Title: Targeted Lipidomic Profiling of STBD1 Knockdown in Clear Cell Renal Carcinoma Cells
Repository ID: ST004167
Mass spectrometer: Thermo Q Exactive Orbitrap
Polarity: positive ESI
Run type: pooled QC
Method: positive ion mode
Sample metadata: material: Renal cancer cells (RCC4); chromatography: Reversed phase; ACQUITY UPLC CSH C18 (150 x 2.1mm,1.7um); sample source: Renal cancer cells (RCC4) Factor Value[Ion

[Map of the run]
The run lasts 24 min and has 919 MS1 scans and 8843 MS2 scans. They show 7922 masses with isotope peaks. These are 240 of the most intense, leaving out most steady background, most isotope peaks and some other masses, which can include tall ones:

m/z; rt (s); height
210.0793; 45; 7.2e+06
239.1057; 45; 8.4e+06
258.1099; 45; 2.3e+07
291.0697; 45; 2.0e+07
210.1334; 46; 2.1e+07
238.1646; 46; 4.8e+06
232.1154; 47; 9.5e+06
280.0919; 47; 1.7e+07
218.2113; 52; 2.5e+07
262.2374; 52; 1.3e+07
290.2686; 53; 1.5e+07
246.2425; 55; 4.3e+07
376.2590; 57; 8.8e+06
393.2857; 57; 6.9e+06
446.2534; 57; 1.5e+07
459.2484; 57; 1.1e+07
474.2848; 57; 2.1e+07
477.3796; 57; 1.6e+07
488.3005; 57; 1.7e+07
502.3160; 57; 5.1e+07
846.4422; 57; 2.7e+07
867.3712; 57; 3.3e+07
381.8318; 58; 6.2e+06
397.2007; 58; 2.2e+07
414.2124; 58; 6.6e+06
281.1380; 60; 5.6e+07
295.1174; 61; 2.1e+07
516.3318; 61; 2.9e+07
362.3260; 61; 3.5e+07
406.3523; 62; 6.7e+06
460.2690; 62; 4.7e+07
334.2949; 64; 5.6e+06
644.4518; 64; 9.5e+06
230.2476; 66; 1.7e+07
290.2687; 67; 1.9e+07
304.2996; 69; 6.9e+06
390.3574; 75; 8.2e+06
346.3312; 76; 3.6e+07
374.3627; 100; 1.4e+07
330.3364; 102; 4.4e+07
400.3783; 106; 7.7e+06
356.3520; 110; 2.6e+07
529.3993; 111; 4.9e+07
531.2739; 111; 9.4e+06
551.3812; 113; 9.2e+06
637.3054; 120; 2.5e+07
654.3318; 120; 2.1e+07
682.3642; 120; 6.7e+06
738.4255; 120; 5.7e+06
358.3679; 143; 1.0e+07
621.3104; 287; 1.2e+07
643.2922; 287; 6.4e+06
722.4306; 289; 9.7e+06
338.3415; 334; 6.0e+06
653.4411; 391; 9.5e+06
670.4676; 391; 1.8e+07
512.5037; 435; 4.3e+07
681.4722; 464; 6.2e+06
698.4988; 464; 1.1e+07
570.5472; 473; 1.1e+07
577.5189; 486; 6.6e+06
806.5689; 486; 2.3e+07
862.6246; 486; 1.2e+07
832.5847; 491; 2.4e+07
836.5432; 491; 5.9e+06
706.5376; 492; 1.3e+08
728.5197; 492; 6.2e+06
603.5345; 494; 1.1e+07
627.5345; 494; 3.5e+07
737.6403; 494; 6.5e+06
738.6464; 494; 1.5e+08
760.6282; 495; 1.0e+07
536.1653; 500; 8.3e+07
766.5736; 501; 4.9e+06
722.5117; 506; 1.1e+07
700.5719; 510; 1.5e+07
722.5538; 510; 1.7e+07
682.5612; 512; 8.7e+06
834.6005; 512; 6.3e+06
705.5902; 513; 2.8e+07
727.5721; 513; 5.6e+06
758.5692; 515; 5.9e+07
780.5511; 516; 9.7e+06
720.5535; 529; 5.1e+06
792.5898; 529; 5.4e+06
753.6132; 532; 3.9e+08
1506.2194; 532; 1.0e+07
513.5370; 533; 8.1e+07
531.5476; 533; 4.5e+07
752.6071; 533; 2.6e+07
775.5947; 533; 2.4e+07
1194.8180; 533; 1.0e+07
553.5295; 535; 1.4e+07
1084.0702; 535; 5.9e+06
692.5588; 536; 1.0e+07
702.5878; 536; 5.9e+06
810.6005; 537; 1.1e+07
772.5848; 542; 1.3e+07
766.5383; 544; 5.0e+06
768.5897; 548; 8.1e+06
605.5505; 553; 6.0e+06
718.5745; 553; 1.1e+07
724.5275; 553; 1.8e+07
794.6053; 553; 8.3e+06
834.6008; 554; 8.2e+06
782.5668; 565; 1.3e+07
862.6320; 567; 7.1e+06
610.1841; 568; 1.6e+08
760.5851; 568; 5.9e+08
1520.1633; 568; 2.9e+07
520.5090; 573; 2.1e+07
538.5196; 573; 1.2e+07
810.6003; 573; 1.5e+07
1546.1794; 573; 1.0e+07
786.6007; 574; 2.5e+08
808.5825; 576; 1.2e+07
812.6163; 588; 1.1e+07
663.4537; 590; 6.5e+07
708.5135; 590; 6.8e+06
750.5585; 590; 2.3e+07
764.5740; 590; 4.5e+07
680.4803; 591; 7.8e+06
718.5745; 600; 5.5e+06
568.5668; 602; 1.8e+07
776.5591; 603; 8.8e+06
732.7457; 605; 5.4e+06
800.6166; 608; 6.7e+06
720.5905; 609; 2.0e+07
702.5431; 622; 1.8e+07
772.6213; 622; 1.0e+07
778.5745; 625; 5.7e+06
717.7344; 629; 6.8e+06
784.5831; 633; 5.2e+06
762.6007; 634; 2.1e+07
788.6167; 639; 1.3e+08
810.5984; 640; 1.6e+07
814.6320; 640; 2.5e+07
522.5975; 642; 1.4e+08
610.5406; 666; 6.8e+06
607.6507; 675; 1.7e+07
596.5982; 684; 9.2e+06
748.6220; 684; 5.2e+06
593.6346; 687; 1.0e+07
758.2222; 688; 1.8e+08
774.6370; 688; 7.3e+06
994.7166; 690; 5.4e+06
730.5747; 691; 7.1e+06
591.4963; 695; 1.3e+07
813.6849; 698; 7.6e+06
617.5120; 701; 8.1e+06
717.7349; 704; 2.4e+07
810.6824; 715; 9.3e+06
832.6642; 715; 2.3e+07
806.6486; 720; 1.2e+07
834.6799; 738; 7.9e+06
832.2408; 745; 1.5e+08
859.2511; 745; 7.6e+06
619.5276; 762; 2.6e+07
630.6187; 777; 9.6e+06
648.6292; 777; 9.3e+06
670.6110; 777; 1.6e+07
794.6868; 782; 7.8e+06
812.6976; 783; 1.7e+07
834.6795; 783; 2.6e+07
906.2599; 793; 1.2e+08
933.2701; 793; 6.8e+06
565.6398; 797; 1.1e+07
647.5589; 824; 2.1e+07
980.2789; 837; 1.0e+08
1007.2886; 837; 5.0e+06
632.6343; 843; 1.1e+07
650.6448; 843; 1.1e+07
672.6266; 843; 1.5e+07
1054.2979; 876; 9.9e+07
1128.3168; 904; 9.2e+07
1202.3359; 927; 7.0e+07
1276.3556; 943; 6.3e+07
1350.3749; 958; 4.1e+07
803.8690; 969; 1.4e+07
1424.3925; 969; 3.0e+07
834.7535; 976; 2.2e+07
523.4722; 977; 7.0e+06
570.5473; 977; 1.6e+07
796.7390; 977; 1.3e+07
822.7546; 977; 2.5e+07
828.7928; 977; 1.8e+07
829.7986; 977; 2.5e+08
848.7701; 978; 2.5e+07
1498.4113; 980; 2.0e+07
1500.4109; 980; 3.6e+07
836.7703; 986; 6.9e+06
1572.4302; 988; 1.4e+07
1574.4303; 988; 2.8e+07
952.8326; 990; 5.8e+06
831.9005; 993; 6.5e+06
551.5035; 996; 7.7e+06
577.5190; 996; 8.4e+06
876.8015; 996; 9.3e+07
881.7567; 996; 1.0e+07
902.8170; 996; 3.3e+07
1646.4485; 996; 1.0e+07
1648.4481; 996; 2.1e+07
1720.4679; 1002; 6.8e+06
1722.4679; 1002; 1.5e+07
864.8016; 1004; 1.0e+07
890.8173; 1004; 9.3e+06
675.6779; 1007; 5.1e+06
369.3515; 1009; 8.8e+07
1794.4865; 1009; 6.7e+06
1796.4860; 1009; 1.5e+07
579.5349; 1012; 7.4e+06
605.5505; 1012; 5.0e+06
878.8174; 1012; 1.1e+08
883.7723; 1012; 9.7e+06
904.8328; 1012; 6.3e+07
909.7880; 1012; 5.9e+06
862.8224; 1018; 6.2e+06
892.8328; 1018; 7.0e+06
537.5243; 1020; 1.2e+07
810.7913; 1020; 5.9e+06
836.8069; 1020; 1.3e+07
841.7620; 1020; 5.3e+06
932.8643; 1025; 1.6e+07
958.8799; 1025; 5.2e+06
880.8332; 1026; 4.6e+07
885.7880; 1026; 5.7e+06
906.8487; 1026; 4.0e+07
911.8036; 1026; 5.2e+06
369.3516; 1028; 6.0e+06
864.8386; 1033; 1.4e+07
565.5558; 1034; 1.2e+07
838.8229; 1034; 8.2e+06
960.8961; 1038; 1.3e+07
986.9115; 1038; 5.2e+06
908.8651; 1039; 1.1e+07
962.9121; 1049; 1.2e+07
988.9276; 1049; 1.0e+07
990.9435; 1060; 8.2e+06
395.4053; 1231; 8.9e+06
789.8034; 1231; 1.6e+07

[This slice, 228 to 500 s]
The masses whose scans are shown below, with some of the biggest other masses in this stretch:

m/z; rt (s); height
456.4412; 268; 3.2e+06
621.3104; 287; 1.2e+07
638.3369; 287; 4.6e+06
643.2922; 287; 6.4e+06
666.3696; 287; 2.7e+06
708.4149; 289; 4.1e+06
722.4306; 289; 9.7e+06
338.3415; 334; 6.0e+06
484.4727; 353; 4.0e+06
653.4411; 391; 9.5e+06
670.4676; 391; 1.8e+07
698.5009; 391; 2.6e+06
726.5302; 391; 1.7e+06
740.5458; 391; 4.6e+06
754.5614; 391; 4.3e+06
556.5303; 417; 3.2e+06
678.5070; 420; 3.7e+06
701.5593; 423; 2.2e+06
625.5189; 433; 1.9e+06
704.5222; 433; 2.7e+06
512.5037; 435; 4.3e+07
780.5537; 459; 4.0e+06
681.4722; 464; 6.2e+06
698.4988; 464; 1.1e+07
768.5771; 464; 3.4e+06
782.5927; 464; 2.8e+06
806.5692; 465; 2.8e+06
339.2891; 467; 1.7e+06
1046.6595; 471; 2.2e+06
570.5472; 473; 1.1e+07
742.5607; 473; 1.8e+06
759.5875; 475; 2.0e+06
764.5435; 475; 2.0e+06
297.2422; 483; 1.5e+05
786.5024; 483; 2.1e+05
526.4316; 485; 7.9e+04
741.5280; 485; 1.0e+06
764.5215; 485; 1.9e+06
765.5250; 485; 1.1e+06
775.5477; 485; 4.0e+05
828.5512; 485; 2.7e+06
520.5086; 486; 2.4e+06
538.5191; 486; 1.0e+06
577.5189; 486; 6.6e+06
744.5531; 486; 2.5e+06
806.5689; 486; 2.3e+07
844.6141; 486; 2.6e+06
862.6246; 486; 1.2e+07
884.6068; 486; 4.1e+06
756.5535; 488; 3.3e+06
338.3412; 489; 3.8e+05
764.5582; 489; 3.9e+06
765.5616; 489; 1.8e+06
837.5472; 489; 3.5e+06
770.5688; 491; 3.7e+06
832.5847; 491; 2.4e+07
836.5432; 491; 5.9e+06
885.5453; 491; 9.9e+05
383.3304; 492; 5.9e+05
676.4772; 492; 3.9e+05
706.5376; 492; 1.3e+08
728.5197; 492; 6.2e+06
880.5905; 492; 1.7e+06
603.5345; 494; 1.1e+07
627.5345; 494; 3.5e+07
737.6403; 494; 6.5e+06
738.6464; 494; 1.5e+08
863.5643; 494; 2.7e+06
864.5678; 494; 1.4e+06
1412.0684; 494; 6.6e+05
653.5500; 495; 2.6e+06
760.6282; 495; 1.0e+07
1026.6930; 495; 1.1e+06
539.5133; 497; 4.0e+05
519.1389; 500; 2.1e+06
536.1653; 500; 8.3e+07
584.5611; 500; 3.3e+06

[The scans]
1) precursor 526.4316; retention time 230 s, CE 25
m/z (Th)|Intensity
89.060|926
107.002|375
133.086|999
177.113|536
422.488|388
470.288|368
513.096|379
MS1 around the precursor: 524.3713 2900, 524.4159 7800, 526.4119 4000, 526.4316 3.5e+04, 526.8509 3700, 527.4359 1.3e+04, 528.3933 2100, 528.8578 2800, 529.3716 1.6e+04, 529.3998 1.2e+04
Best ion formula, uncertain: C27H60NO8+. (p = 0.55).
Possible structures for C27H56O8 [M+NH4]+ (probability): CCCCCCCCCCCCCOCCOCCOCCOCCOCCOCCOCCO (11%) | none of these (89%)

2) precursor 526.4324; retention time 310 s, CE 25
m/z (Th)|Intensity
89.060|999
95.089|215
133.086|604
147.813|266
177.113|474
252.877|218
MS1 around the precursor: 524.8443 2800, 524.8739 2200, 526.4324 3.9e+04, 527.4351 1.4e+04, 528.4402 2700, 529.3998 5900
Likely formula C27H56O8 ([M+NH4]+, ion C27H60NO8+). (p = 0.92).
Possible structures for C27H56O8 [M+NH4]+ (probability): CCCCCCCCCCCCCOCCOCCOCCOCCOCCOCCOCCO (19%) | CCCCCCCCCCCC(C)OCCOCCOCCOCCOCCOCCOCCO (in silico) (10%) | none of these (71%)

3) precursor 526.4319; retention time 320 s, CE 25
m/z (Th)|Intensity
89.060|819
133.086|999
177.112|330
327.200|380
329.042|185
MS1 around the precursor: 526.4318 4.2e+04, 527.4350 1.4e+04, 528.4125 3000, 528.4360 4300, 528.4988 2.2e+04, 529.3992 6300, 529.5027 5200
Likely formula C27H56O8 ([M+NH4]+, ion C27H60NO8+). (p = 0.98). Class: Organooxygen compounds.
Possible structures for C27H56O8 [M+NH4]+ (probability): CCCCCCCCCCCCCOCCOCCOCCOCCOCCOCCOCCO (19%) | CCCCCCCCCCCC(C)OCCOCCOCCOCCOCCOCCOCCO (in silico) (10%) | none of these (71%)

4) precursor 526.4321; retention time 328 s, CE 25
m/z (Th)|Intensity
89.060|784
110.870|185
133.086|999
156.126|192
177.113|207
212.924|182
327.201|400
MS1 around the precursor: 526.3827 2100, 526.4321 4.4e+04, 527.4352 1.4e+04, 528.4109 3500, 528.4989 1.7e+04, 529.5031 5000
Likely formula C27H56O8 ([M+NH4]+, ion C27H60NO8+). (p = 0.96). Class: Organooxygen compounds.
Possible structures for C27H56O8 [M+NH4]+ (probability): CCCCCCCCCCCCCOCCOCCOCCOCCOCCOCCOCCO (19%) | CCCCCCCCCCCC(C)OCCOCCOCCOCCOCCOCCOCCO (in silico) (10%) | none of these (71%)

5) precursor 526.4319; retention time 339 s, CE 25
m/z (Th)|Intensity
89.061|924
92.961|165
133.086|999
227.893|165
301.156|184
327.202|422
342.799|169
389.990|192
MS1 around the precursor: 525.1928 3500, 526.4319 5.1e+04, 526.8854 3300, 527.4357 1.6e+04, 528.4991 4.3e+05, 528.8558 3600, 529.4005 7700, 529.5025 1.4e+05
Likely formula C27H56O8 ([M+NH4]+, ion C27H60NO8+). (p = 0.95).
Fragment ions: m/z 327.202 C14H31O8+

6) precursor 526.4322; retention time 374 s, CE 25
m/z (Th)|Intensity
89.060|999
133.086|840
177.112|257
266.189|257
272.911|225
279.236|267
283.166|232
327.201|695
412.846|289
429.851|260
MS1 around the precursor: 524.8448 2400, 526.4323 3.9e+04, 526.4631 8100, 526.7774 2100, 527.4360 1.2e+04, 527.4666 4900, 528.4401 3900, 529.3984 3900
Likely formula C27H56O8 ([M+NH4]+, ion C27H60NO8+). (p = 0.93). Class: Organooxygen compounds.
Possible structures for C27H56O8 [M+NH4]+ (probability): CCCCCCCCCCCCCOCCOCCOCCOCCOCCOCCOCCO (19%) | CCCCCCCCCCCC(C)OCCOCCOCCOCCOCCOCCOCCO (in silico) (10%) | none of these (71%)
Fragment ions: m/z 266.189 C16H26O3+•

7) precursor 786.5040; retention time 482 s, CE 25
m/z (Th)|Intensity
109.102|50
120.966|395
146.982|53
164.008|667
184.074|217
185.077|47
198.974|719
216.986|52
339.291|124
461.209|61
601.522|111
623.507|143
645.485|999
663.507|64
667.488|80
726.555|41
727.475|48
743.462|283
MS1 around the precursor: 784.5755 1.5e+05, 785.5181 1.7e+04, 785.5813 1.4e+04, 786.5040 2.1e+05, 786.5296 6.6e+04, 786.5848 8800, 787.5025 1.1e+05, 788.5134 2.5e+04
Best ion formula, uncertain: C43H74NNaO8P+.

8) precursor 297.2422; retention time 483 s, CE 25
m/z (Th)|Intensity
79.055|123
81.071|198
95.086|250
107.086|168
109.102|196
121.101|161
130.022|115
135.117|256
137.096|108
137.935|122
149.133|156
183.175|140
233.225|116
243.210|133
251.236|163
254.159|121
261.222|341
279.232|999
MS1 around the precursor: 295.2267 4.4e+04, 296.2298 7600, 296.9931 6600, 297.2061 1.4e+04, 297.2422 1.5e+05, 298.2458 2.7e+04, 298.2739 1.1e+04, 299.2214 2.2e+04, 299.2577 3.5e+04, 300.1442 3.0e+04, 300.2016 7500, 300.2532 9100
Ion formula C18H33O3+; adduct and structure open. (p = 1.00).
Fragment ions: m/z 79.055 C6H7+ | m/z 81.071 C6H9+ | m/z 95.086 C7H11+ | m/z 107.086 C8H11+ | m/z 109.102 C8H13+ | m/z 121.101 C9H13+ | m/z 135.117 C10H15+ | m/z 137.096 C9H13O+ | m/z 149.133 C11H17+ | m/z 183.175 C12H23O+ | m/z 261.222 C18H29O+ loss of 2 H2O

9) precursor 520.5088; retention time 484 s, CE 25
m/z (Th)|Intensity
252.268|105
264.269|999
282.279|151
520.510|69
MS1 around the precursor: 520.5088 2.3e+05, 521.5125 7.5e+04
Ion formula C34H66NO2+; adduct and structure open.

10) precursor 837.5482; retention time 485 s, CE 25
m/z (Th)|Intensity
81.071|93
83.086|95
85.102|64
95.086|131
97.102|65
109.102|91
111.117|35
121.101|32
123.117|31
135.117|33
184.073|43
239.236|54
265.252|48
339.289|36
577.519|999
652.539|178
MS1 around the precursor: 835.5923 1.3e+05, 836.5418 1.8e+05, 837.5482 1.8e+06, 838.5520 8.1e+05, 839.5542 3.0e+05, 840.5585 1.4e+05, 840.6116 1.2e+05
Ion formula C46H79NO10P+; adduct and structure open. The selected precursor is its M+1 isotope peak.

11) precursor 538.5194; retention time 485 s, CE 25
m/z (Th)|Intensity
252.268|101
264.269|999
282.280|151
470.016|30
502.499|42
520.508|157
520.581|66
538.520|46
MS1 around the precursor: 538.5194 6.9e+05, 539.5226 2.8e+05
Cer 18:1;O2/16:0, C34H67NO3, [M+H]+; ceramide by its class-specific fragments.
Fragment ions: m/z 282.280 C18H36NO+ | m/z 502.499 C34H64NO+ loss of 2 H2O | m/z 538.520 precursor

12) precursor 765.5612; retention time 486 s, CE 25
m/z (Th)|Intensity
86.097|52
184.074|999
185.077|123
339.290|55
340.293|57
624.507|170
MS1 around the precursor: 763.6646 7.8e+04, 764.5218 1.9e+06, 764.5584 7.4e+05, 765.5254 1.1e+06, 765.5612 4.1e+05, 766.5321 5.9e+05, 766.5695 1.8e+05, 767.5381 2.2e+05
Likely the lipid LPC 36:6 (C44H78NO7P, [M+H]+). The selected precursor is its M+1 isotope peak. (p = 0.90) The spectrum may be mixed.

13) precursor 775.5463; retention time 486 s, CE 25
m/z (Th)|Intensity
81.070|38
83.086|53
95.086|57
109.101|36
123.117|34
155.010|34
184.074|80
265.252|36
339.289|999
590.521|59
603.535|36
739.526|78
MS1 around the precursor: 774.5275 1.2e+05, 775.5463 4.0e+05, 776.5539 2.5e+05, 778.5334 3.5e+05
Best ion formula, uncertain: C42H80O10P+.

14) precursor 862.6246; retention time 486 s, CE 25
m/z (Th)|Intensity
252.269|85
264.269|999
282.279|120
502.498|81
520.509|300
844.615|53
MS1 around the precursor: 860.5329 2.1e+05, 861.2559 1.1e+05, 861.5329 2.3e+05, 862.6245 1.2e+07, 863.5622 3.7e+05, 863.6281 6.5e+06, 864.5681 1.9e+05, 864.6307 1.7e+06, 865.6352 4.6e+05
Ion formula C46H88NO13+; adduct and structure open.

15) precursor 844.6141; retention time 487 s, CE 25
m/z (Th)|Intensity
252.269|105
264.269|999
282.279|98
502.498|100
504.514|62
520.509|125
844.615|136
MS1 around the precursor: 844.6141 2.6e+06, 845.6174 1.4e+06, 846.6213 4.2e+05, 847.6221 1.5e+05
Comes out with scan 14, and together they fit one molecule, C46H87NO13, as [M+H]+ there and [M+H-H2O]+ here. So this ion is probably C46H86NO12+.

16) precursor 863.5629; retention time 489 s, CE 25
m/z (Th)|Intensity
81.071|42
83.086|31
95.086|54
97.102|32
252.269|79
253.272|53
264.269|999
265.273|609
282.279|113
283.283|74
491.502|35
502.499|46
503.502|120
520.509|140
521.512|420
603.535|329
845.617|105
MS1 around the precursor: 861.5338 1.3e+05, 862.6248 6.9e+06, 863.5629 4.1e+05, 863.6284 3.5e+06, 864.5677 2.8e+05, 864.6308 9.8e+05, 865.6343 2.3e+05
Best ion formula, uncertain: C45H84O13P+. A better scan would help confirm this. Some main peaks are unassigned, so the spectrum may be mixed. The spectrum may be mixed.

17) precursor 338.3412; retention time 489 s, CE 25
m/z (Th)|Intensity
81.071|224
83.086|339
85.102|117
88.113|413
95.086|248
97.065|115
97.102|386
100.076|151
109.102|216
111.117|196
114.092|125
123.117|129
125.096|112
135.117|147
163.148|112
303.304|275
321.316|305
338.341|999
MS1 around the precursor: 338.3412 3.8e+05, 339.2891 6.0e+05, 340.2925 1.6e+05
Likely formula C22H43NO ([M+H]+, ion C22H44NO+). (p = 0.96). Class: Fatty Acyls.
Fragment ions: m/z 81.071 C6H9+ | m/z 83.086 C6H11+ | m/z 85.102 C6H13+ | m/z 88.113 C5H14N+ | m/z 95.086 C7H11+ | m/z 97.065 C6H9O+ | m/z 97.102 C7H13+ | m/z 100.076 C5H10NO+ | m/z 109.102 C8H13+ | m/z 111.117 C8H15+ | m/z 114.092 C6H12NO+ | m/z 123.117 C9H15+ | m/z 125.096 C8H13O+ | m/z 135.117 C10H15+ | m/z 163.148 C12H19+ | m/z 321.316 C22H41O+ loss of NH3 | m/z 338.341 precursor

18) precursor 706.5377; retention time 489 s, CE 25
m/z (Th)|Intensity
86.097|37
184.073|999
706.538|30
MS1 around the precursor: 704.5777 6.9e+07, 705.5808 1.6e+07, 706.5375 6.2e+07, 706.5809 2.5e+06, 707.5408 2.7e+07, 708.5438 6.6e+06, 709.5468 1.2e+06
Lipid PC 30:0 (C38H76NO8P, [M+H]+); chains and positions are not fixed. (p = 0.93).
Fragment ions: m/z 184.073 C5H15NO4P+ | m/z 706.538 precursor

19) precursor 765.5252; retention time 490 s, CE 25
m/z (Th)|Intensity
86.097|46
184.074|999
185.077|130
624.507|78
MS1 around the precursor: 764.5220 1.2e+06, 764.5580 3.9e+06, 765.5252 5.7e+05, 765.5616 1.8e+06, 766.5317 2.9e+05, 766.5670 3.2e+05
Ion formula C43H75NO8P+; adduct and structure open. (p = 0.96) Class: Glycerophospholipids. The selected precursor is its M+1 isotope peak. The spectrum may be mixed.

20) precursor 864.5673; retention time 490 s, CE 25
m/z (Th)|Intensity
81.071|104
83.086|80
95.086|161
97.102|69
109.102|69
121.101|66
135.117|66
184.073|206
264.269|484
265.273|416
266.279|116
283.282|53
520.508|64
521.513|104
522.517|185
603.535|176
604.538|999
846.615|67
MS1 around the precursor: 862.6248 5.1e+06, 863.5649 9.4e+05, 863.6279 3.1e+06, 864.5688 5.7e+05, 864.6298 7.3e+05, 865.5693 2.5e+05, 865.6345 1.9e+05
Likely the lipid PI 36:2 (C45H83O13P, [M+H]+). The selected precursor is its M+1 isotope peak. (p = 0.83) The spectrum may be mixed.

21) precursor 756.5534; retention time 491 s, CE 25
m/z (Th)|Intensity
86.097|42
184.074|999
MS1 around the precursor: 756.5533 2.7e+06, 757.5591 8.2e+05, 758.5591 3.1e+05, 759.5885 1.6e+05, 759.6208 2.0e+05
Likely formula C42H78NO8P ([M+H]+, ion C42H79NO8P+). (p = 0.93). Class: Glycerophospholipids.
Fragment ions: m/z 86.097 C5H12N+ | m/z 184.074 C5H15NO4P+

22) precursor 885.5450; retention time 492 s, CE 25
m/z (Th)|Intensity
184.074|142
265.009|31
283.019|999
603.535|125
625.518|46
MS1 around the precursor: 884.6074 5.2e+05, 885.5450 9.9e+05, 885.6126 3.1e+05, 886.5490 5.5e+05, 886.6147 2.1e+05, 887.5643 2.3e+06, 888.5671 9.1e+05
Ion formula C45H83NaO13P+; adduct and structure open.

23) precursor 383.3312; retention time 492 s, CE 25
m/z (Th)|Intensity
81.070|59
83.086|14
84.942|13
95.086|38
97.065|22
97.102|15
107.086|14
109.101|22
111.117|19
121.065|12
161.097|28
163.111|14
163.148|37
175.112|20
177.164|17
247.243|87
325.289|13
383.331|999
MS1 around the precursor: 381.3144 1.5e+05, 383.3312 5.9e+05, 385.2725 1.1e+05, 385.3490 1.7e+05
Likely formula C27H42O ([M+H]+, ion C27H43O+). (p = 0.77). Class: Steroids and steroid derivatives.
Fragment ions: m/z 81.070 C6H9+ | m/z 83.086 C6H11+ | m/z 95.086 C7H11+ | m/z 97.065 C6H9O+ | m/z 97.102 C7H13+ | m/z 107.086 C8H11+ | m/z 109.101 C8H13+ | m/z 111.117 C8H15+ | m/z 121.065 C8H9O+ | m/z 161.097 C11H13O+ | m/z 163.148 C12H19+ | m/z 175.112 C12H15O+ | m/z 177.164 C13H21+ | m/z 247.243 C18H31+ | m/z 325.289 C24H37+ loss of C3H6O | m/z 383.331 precursor

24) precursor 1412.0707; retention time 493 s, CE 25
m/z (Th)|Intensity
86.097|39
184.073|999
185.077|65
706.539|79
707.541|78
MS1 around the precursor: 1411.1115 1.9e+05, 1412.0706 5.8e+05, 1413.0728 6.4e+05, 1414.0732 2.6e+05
Comes out with scan 18, and together they fit one molecule, C38H76NO8P, as [M+H]+ there and [2M+H]+ here. So this ion is probably C76H153N2O16P2+.
Fragment ions: m/z 184.073 C5H15NO4P+

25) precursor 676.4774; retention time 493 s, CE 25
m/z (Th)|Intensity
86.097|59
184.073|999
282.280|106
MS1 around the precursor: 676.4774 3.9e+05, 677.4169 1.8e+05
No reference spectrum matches. Tentative formulas, best first: C39H66NO8+, score 0.26. Low-mass fragments fit 86.097 C5H12N+.

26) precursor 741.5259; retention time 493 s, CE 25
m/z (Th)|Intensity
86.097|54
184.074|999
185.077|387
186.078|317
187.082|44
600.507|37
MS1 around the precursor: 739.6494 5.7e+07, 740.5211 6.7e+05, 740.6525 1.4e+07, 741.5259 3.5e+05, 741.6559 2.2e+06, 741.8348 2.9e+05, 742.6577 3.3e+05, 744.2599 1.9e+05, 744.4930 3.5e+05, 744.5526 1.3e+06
Best ion formula, uncertain: C41H75NO8P+. The spectrum may be mixed.

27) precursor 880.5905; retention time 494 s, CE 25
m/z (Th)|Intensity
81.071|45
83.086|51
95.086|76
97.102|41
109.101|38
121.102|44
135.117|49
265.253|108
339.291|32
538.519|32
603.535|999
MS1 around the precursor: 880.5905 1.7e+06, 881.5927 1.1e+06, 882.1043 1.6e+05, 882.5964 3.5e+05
phosphatidylinositol; PI 36:2; C45H83O13P; [M+NH4]+.
Fragment ions: m/z 81.071 C6H9+ | m/z 83.086 C6H11+ | m/z 95.086 C7H11+ | m/z 97.102 C7H13+ | m/z 121.102 C9H13+ | m/z 135.117 C10H15+

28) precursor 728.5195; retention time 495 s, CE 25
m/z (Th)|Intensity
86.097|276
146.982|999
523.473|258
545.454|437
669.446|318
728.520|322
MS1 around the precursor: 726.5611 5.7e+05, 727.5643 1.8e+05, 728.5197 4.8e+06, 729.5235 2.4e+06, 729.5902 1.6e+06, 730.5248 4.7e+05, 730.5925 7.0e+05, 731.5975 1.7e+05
Comes out with scan 18, and the two masses fit one molecule, C38H76NO8P, as [M+H]+ there and [M+Na]+ here. So this ion is probably C38H76NNaO8P+.
Fragment ions: m/z 86.097 C5H12N+ | m/z 146.982 C2H5NaO4P+ | m/z 523.473 C31H64NaO4+ | m/z 728.520 precursor

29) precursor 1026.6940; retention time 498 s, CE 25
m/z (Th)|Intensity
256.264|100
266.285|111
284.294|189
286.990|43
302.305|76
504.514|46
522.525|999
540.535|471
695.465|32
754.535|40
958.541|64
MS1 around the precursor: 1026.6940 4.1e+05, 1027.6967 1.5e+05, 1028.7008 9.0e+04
Ion formula C52H100NO18+; adduct and structure open. Some main peaks are unassigned, so the spectrum may be mixed.

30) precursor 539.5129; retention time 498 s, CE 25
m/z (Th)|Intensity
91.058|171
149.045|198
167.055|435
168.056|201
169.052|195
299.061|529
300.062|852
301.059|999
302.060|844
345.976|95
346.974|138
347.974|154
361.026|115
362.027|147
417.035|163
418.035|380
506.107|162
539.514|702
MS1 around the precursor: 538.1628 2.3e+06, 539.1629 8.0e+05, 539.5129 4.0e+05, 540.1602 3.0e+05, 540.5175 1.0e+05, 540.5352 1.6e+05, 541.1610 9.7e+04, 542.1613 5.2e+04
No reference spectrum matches. Formula: undetermined. Low-mass fragments fit 169.052 C9H5N4+, 149.045 C5H9O5+. The spectrum may be mixed.

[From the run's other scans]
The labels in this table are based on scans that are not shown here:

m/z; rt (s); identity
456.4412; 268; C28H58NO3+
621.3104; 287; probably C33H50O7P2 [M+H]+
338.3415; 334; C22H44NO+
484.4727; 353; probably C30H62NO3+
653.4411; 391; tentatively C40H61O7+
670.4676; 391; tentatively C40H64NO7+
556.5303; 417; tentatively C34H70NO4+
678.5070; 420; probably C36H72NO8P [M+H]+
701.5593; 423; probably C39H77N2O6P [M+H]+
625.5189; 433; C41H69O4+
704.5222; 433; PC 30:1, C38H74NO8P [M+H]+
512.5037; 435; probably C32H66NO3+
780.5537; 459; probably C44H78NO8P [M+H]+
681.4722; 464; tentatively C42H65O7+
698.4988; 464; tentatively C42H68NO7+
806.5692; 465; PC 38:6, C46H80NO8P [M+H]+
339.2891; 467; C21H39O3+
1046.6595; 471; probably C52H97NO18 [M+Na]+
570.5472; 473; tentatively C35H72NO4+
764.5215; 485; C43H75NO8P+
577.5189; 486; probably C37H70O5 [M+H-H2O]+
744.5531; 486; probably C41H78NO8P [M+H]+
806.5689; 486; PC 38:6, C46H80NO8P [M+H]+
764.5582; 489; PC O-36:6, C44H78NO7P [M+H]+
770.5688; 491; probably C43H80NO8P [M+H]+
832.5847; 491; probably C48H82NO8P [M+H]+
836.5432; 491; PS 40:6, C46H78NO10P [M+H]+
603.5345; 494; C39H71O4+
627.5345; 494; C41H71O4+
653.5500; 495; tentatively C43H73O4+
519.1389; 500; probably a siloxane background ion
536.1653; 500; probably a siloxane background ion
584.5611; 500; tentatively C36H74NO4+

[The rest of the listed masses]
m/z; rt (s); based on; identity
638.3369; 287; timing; probably [M+NH4]+ of the molecule that gives 621.3104 (C33H50O7P2)
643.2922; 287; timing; probably [M+Na]+ of the molecule that gives 621.3104 (C33H50O7P2)
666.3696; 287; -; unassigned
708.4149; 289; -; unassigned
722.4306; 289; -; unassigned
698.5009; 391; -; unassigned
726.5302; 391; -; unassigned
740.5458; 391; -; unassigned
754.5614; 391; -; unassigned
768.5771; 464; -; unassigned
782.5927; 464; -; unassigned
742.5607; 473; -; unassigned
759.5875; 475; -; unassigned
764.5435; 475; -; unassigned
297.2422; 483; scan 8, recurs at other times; C18H33O3+ (perhaps background, or a peak's tail)
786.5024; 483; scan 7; tentatively C43H74NNaO8P+
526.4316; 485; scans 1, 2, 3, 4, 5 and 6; probably C27H56O8 [M+NH4]+
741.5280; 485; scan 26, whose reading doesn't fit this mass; unassigned
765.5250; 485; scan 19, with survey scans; probably an isotope peak of 764.5215
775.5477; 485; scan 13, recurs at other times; tentatively C42H80O10P+ (perhaps background, or a peak's tail)
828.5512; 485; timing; probably [M+Na]+ of the molecule that gives 806.5689 (PC 38:6)
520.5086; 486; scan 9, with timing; probably [M+H-H2O]+ of the molecule that gives 538.5191 (Cer 18:1;O2/16:0)
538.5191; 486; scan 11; Cer 18:1;O2/16:0, C34H67NO3 [M+H]+
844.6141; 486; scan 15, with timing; probably [M+H-H2O]+ of the molecule that gives 862.6246 (C46H87NO13)
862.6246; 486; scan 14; probably C46H88NO13+, which with 884.6068 and 844.6141 fits [M+H]+ of C46H87NO13
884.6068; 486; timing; probably [M+Na]+ of the molecule that gives 862.6246 (C46H87NO13)
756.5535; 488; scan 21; probably C42H78NO8P [M+H]+
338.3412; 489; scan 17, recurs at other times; probably C22H43NO [M+H]+ (perhaps background, or a peak's tail)
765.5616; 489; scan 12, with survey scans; probably an isotope peak of 764.5582
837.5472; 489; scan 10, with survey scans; probably an isotope peak of 836.5432
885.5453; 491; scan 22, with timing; probably [M+Na]+ of the molecule that gives 880.5905 (PI 36:2)
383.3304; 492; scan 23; probably C27H42O [M+H]+
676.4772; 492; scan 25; unassigned
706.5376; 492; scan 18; PC 30:0, C38H76NO8P [M+H]+
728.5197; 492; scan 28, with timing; probably [M+Na]+ of the molecule that gives 706.5376 (PC 30:0)
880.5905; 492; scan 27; PI 36:2, C45H83O13P [M+NH4]+
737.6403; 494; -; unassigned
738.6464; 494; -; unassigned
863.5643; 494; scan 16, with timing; probably [M+H]+ of the molecule that gives 880.5905 (PI 36:2)
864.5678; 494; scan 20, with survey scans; probably an isotope peak of 863.5643
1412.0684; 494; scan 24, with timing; probably [2M+H]+ of the molecule that gives 706.5376 (PC 30:0)
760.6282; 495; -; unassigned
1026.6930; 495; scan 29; probably C52H100NO18+ (the spectrum may be mixed)
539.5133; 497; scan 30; unassigned

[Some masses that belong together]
- At 287 s, 3 masses probably come from one molecule, C33H50O7P2: 621.3104 [M+H]+, 643.2922 [M+Na]+ and 638.3369 [M+NH4]+.
- At 486 s, 2 masses probably come from one molecule, Cer 18:1;O2/16:0 (C34H67NO3): 538.5191 [M+H]+ and 520.5086 [M+H-H2O]+.
- At 486 s, 2 masses probably come from one molecule, PC 38:6 (C46H80NO8P): 806.5689 [M+H]+ and 828.5512 [M+Na]+.
- At 486 s, 3 masses probably come from one molecule, C46H87NO13: 862.6246 [M+H]+, 884.6068 [M+Na]+ and 844.6141 [M+H-H2O]+.
- At 492 s, 3 masses probably come from one molecule, PC 30:0 (C38H76NO8P): 706.5376 [M+H]+, 728.5197 [M+Na]+ and 1412.0684 [2M+H]+.
- At 492 s, 3 masses probably come from one molecule, PI 36:2 (C45H83O13P): 880.5905 [M+NH4]+, 863.5643 [M+H]+ and 885.5453 [M+Na]+.